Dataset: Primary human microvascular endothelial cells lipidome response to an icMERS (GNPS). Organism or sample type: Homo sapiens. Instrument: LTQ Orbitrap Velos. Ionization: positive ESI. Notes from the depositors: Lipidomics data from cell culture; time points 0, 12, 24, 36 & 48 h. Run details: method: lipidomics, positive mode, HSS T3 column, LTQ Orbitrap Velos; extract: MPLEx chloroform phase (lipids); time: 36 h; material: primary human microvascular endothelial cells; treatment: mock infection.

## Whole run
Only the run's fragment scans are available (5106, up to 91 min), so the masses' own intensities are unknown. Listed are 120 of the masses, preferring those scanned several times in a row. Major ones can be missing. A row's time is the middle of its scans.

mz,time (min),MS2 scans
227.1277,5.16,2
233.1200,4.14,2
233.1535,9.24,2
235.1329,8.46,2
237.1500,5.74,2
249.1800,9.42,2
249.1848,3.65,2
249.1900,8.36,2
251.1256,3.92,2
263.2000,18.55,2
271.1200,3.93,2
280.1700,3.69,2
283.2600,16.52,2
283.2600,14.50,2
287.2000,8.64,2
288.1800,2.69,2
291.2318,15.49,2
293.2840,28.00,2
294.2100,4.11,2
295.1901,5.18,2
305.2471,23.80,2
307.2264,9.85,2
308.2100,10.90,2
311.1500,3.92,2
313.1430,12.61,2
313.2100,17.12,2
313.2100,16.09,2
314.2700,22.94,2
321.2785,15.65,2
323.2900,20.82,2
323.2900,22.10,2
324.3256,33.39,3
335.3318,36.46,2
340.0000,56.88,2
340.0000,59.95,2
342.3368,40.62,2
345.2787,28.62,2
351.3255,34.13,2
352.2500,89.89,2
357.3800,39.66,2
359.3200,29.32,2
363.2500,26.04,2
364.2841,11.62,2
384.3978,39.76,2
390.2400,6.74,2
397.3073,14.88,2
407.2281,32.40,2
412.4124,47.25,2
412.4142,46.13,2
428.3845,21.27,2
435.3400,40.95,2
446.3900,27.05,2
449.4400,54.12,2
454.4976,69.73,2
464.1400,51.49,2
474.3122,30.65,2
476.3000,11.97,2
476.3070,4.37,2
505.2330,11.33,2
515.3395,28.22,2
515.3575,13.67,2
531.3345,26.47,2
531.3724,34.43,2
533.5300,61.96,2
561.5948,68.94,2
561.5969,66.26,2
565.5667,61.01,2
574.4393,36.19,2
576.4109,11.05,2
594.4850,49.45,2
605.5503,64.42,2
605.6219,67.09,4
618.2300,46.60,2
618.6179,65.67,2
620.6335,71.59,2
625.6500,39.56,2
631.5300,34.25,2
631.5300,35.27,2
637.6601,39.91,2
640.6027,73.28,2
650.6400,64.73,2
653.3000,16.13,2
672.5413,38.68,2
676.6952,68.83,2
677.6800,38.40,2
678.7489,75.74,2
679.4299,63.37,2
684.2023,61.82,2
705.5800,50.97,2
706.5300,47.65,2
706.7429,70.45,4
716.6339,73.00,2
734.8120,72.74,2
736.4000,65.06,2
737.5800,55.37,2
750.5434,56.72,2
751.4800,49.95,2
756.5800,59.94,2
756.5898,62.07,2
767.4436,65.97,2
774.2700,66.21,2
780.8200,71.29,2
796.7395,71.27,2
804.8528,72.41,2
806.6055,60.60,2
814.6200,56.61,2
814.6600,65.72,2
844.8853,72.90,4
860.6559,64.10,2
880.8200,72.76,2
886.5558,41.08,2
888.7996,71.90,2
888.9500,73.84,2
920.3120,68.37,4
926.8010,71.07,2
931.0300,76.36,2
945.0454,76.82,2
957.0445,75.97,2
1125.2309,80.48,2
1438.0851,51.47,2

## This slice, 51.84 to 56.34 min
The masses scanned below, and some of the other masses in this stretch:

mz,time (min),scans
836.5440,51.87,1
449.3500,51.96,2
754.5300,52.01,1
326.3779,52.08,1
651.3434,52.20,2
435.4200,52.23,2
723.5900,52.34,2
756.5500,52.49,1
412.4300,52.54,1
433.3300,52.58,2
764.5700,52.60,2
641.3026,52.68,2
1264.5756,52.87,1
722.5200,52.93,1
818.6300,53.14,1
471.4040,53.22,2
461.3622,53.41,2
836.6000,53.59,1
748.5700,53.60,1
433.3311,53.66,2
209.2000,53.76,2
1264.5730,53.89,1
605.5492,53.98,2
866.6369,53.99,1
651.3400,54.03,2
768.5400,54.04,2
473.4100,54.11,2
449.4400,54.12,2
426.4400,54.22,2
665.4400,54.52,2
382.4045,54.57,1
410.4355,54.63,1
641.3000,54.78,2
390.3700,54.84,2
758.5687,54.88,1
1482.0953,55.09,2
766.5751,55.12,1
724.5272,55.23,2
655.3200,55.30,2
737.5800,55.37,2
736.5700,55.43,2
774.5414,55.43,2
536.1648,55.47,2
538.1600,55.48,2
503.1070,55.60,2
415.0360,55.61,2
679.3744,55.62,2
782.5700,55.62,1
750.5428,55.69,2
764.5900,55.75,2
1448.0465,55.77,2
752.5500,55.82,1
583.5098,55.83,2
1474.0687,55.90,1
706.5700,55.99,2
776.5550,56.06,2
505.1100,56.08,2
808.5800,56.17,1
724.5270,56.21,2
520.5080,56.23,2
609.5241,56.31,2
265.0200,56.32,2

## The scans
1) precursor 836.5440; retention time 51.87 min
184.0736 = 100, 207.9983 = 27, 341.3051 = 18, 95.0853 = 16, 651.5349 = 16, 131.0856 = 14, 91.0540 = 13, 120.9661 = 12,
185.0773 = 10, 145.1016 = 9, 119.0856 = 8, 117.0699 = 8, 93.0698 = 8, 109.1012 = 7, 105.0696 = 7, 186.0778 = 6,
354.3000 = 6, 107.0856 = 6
Fragments with one fitting formula: 145.1016 C11H13+, 131.0856 C10H11+, 119.0856 C9H11+, 117.0699 C9H9+, 109.1012 C8H13+, 107.0856 C8H11+, 105.0696 C8H9+, 95.0853 C7H11+, 93.0698 C7H9+, 91.0540 C7H7+.

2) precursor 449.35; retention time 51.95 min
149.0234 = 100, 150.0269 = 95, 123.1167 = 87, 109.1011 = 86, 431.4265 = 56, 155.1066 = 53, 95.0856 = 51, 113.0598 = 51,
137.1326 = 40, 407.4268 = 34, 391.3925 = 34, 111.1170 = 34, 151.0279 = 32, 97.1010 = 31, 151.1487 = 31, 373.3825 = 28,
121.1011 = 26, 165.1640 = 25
Fragments with one fitting formula: 165.1640 C12H21+, 151.1487 C11H19+, 137.1326 C10H17+, 123.1167 C9H15+, 121.1011 C9H13+, 113.0598 C6H9O2+, 111.1170 C8H15+, 109.1011 C8H13+, 97.1010 C7H13+, 95.0856 C7H11+.

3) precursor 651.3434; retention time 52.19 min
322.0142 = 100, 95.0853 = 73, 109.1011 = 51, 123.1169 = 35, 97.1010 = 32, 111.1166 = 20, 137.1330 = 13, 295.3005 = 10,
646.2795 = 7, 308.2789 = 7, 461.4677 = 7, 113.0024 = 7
Fragments with one fitting formula: 137.1330 C10H17+, 123.1169 C9H15+, 111.1166 C8H15+, 109.1011 C8H13+, 97.1010 C7H13+, 95.0853 C7H11+.

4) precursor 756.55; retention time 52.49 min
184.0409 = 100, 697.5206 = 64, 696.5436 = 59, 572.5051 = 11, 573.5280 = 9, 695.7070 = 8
No annotation.

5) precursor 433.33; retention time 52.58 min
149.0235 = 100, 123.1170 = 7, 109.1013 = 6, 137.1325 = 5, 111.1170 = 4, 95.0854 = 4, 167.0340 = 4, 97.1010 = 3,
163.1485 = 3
Fragments with one fitting formula: 137.1325 C10H17+, 123.1170 C9H15+, 109.1013 C8H13+.

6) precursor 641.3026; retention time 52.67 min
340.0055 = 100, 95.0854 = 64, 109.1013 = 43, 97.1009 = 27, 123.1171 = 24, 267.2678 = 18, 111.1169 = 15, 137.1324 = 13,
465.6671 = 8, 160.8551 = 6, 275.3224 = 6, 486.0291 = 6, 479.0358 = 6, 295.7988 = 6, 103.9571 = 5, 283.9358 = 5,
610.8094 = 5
Fragments with one fitting formula: 137.1324 C10H17+, 123.1171 C9H15+, 111.1169 C8H15+, 109.1013 C8H13+, 97.1009 C7H13+, 95.0854 C7H11+.

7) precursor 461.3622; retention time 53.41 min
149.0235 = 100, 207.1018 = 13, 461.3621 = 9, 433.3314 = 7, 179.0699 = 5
Unassigned.

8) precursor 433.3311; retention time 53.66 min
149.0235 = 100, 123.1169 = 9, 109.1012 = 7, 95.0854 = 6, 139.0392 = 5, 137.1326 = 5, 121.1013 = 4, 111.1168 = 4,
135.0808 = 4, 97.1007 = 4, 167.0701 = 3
Fragments with one fitting formula: 139.0392 C7H7O3+, 123.1169 C9H15+, 109.1012 C8H13+, 95.0854 C7H11+.

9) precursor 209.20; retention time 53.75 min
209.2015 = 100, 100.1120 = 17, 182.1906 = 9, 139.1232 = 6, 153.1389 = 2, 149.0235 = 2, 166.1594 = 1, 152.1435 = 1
Fragments with one fitting formula: 153.1389 C9H17N2+, 139.1232 C8H15N2+, 100.1120 C6H14N+.

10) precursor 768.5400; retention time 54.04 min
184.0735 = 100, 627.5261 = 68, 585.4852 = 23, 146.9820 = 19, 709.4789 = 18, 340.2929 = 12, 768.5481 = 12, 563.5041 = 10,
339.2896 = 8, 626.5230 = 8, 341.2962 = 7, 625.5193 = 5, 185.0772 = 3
Ion formula probably C43H77NO8P+. The selected precursor is its M+2 isotope peak.

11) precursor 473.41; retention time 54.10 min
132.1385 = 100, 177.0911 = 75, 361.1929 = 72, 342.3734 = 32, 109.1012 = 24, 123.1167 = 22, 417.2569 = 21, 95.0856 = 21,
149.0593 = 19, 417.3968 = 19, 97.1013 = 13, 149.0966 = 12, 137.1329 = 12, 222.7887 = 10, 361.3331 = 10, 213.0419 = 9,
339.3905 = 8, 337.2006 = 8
Fragments with one fitting formula: 149.0966 C10H13O+, 137.1329 C10H17+, 132.1385 C7H18NO+, 123.1167 C9H15+, 109.1012 C8H13+, 97.1013 C7H13+, 95.0856 C7H11+.

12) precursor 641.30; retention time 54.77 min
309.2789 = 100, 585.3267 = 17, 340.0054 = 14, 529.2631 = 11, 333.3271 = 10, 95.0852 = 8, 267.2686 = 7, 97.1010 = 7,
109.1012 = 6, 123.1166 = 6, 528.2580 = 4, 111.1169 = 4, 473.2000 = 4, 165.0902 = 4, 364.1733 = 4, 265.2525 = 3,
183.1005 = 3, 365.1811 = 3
Fragments with one fitting formula: 123.1166 C9H15+, 109.1012 C8H13+, 97.1010 C7H13+, 95.0852 C7H11+.

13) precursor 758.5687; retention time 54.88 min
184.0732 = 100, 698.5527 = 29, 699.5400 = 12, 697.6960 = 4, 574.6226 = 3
phosphatidylcholine; PC 34:2; C42H80NO8P; [M+H]+.
Assigned peaks:
- 184.0732 C5H15NO4P+
- 698.5527 C40H77NO6P+ (loss of C2H4O2)

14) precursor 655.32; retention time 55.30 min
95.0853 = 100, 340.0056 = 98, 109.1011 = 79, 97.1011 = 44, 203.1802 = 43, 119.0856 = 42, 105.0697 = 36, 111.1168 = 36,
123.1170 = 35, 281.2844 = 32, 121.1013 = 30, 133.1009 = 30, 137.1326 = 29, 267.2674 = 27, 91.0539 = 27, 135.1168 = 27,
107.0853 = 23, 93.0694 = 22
Fragments with one fitting formula: 137.1326 C10H17+, 135.1168 C10H15+, 133.1009 C10H13+, 123.1170 C9H15+, 121.1013 C9H13+, 119.0856 C9H11+, 111.1168 C8H15+, 109.1011 C8H13+, 107.0853 C8H11+, 105.0697 C8H9+, 97.1011 C7H13+, 95.0853 C7H11+, 93.0694 C7H9+, 91.0539 C7H7+. Possible markers: 91.0539 (benzyl or tropylium).

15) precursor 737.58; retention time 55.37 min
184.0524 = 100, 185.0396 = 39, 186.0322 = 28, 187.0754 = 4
Unassigned.

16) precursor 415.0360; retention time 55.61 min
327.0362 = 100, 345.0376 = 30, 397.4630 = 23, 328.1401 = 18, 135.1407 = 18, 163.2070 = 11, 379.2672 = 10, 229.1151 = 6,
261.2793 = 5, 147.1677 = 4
Likely inorganic or metal-containing ion. This scan alone may not settle the call.

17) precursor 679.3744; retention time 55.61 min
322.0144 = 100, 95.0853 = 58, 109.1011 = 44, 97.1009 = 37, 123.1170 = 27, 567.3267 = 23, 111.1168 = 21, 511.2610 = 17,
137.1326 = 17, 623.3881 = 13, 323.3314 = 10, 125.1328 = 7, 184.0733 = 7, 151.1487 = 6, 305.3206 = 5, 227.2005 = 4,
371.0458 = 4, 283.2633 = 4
Fragments with one fitting formula: 151.1487 C11H19+, 137.1326 C10H17+, 125.1328 C9H17+, 123.1170 C9H15+, 111.1168 C8H15+, 109.1011 C8H13+, 97.1009 C7H13+, 95.0853 C7H11+.

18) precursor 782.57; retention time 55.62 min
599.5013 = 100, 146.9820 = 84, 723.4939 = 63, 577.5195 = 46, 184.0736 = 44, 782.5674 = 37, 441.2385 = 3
PC 34:1, C42H82NO8P, [M+Na]+ (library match). Only the total of carbons and double bonds is known.
Assigned peaks:
- 146.9820 C2H5NaO4P+
- 723.4939 C39H73NaO8P+ (loss of C3H9N)
- 782.5674 C42H82NNaO8P+ precursor

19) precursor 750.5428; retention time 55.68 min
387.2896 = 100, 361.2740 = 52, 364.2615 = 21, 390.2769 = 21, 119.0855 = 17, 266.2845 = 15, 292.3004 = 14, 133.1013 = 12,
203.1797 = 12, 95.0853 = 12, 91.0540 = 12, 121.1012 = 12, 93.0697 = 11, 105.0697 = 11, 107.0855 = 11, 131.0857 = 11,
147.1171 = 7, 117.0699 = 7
C43H76NO7P, [M+H]+: PE O-38:6 or an isomer (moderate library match). Only the total of carbons and double bonds is known. (ether phosphatidylethanolamine).
Assigned peaks:
- 91.0540 C7H7+
- 93.0697 C7H9+
- 95.0853 C7H11+
- 105.0697 C8H9+
- 107.0855 C8H11+
- 117.0699 C9H9+
- 119.0855 C9H11+
- 121.1012 C9H13+
- 131.0857 C10H11+
- 133.1013 C10H13+
- 147.1171 C11H15+
- 203.1797 C15H23+
- 266.2845 C18H36N+
- 292.3004 C20H38N+
- 361.2740 C23H37O3+
- 364.2615 C18H39NO4P+
- 387.2896 C25H39O3+
- 390.2769 C20H41NO4P+

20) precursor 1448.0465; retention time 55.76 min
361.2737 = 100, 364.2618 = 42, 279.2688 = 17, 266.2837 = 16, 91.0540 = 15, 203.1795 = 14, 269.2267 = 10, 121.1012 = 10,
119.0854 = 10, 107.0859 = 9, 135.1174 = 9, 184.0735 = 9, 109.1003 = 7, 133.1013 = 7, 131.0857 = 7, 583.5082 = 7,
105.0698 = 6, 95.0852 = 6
Fragments with one fitting formula: 135.1174 C10H15+, 133.1013 C10H13+, 131.0857 C10H11+, 121.1012 C9H13+, 119.0854 C9H11+, 109.1003 C8H13+, 107.0859 C8H11+, 105.0698 C8H9+, 95.0852 C7H11+, 91.0540 C7H7+.

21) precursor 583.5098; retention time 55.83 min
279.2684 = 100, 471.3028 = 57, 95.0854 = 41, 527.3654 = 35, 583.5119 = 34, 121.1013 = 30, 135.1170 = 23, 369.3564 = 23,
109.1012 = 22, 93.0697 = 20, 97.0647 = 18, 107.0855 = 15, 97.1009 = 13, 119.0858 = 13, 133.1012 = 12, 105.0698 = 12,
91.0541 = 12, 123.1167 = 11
Fragments with one fitting formula: 135.1170 C10H15+, 133.1012 C10H13+, 123.1167 C9H15+, 121.1013 C9H13+, 119.0858 C9H11+, 109.1012 C8H13+, 107.0855 C8H11+, 105.0698 C8H9+, 97.1009 C7H13+, 95.0854 C7H11+, 93.0697 C7H9+, 91.0541 C7H7+.

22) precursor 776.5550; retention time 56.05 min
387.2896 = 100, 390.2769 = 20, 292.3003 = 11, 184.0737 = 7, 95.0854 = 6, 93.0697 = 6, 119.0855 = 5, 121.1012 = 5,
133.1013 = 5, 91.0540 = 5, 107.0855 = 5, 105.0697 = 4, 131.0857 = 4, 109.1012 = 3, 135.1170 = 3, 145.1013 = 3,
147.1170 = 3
Lipid PE O-40:7 (C45H78NO7P, [M+H]+), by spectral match. Class: ether phosphatidylethanolamine.
Assigned peaks:
- 91.0540 C7H7+
- 93.0697 C7H9+
- 95.0854 C7H11+
- 105.0697 C8H9+
- 107.0855 C8H11+
- 109.1012 C8H13+
- 119.0855 C9H11+
- 121.1012 C9H13+
- 131.0857 C10H11+
- 133.1013 C10H13+
- 135.1170 C10H15+
- 145.1013 C11H13+
- 147.1170 C11H15+
- 184.0737 C5H15NO4P+
- 292.3003 C20H38N+
- 387.2896 C25H39O3+
- 390.2769 C20H41NO4P+

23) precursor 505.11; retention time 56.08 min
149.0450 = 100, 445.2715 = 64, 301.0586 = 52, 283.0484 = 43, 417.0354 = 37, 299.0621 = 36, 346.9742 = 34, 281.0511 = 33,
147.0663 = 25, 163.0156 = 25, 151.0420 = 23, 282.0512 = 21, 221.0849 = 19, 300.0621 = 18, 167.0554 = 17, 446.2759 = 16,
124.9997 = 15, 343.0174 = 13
No confident match or formula.

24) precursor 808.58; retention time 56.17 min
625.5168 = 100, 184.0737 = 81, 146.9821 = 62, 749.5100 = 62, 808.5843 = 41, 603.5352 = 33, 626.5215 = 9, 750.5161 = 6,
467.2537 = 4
Level 3: C44H84NO8P | [M+Na]+ | PC 36:2 or isomer. Sum composition; the individual chains are not resolved. Belongs to phosphatidylcholine.
Assigned peaks:
- 146.9821 C2H5NaO4P+
- 749.5100 C41H75NaO8P+ (loss of C3H9N)
- 808.5843 C44H84NNaO8P+ precursor

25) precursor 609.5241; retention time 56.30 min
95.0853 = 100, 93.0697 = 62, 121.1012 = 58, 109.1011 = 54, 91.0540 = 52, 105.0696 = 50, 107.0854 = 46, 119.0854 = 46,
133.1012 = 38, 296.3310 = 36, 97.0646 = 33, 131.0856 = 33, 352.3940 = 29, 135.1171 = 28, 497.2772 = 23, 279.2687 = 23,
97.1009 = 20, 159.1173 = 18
Fragments with one fitting formula: 159.1173 C12H15+, 135.1171 C10H15+, 133.1012 C10H13+, 131.0856 C10H11+, 121.1012 C9H13+, 119.0854 C9H11+, 109.1011 C8H13+, 107.0854 C8H11+, 105.0696 C8H9+, 97.1009 C7H13+, 95.0853 C7H11+, 93.0697 C7H9+, 91.0540 C7H7+. Possible markers: 91.0540 (benzyl or tropylium).

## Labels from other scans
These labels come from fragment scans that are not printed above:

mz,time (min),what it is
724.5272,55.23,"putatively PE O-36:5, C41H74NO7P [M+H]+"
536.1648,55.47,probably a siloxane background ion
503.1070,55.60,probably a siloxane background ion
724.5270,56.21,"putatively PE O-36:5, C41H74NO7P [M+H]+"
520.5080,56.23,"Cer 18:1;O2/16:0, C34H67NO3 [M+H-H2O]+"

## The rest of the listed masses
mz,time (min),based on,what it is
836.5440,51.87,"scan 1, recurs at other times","unlabelled (perhaps background, or a peak's tail)"
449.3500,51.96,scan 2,unlabelled
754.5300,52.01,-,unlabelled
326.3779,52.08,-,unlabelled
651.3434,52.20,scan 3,unlabelled
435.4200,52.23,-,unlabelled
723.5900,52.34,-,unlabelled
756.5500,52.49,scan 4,unlabelled
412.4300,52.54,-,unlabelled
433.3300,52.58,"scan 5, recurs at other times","unlabelled (perhaps background, or a peak's tail)"
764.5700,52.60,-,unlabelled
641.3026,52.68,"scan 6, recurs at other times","unlabelled (perhaps background, or a peak's tail)"
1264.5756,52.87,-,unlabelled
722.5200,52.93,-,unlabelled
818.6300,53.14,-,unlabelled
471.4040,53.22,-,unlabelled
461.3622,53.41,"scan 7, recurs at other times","unlabelled (perhaps background, or a peak's tail)"
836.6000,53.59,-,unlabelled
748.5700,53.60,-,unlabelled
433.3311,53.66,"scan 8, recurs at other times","unlabelled (perhaps background, or a peak's tail)"
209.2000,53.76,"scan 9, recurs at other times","unlabelled (perhaps background, or a peak's tail)"
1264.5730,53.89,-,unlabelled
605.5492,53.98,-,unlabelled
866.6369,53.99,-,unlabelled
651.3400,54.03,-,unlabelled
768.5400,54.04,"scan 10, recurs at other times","perhaps an isotope peak of C43H77NO8P+ (perhaps background, or a peak's tail)"
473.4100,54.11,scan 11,unlabelled
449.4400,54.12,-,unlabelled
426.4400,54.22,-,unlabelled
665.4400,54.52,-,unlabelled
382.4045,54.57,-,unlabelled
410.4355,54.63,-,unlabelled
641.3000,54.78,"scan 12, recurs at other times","unlabelled (perhaps background, or a peak's tail)"
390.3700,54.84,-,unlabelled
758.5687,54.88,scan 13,"PC 34:2, C42H80NO8P [M+H]+"
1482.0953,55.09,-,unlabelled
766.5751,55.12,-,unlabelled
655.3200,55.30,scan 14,unlabelled
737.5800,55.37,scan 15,unlabelled
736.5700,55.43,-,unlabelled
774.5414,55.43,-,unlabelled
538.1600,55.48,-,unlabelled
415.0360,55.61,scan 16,probably an inorganic or metal-containing ion
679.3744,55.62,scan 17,unlabelled
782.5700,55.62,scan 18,"putatively PC 34:1, C42H82NO8P [M+Na]+"
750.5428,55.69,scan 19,"tentatively PE O-38:6 or an isomer, C43H76NO7P [M+H]+"
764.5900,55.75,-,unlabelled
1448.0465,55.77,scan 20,unlabelled
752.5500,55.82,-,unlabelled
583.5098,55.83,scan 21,unlabelled
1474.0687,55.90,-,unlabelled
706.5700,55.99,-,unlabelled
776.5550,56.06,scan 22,"putatively PE O-40:7, C45H78NO7P [M+H]+"
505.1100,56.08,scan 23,unlabelled
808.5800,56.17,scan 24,"tentatively PC 36:2 or an isomer, C44H84NO8P [M+Na]+"
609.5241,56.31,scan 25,unlabelled
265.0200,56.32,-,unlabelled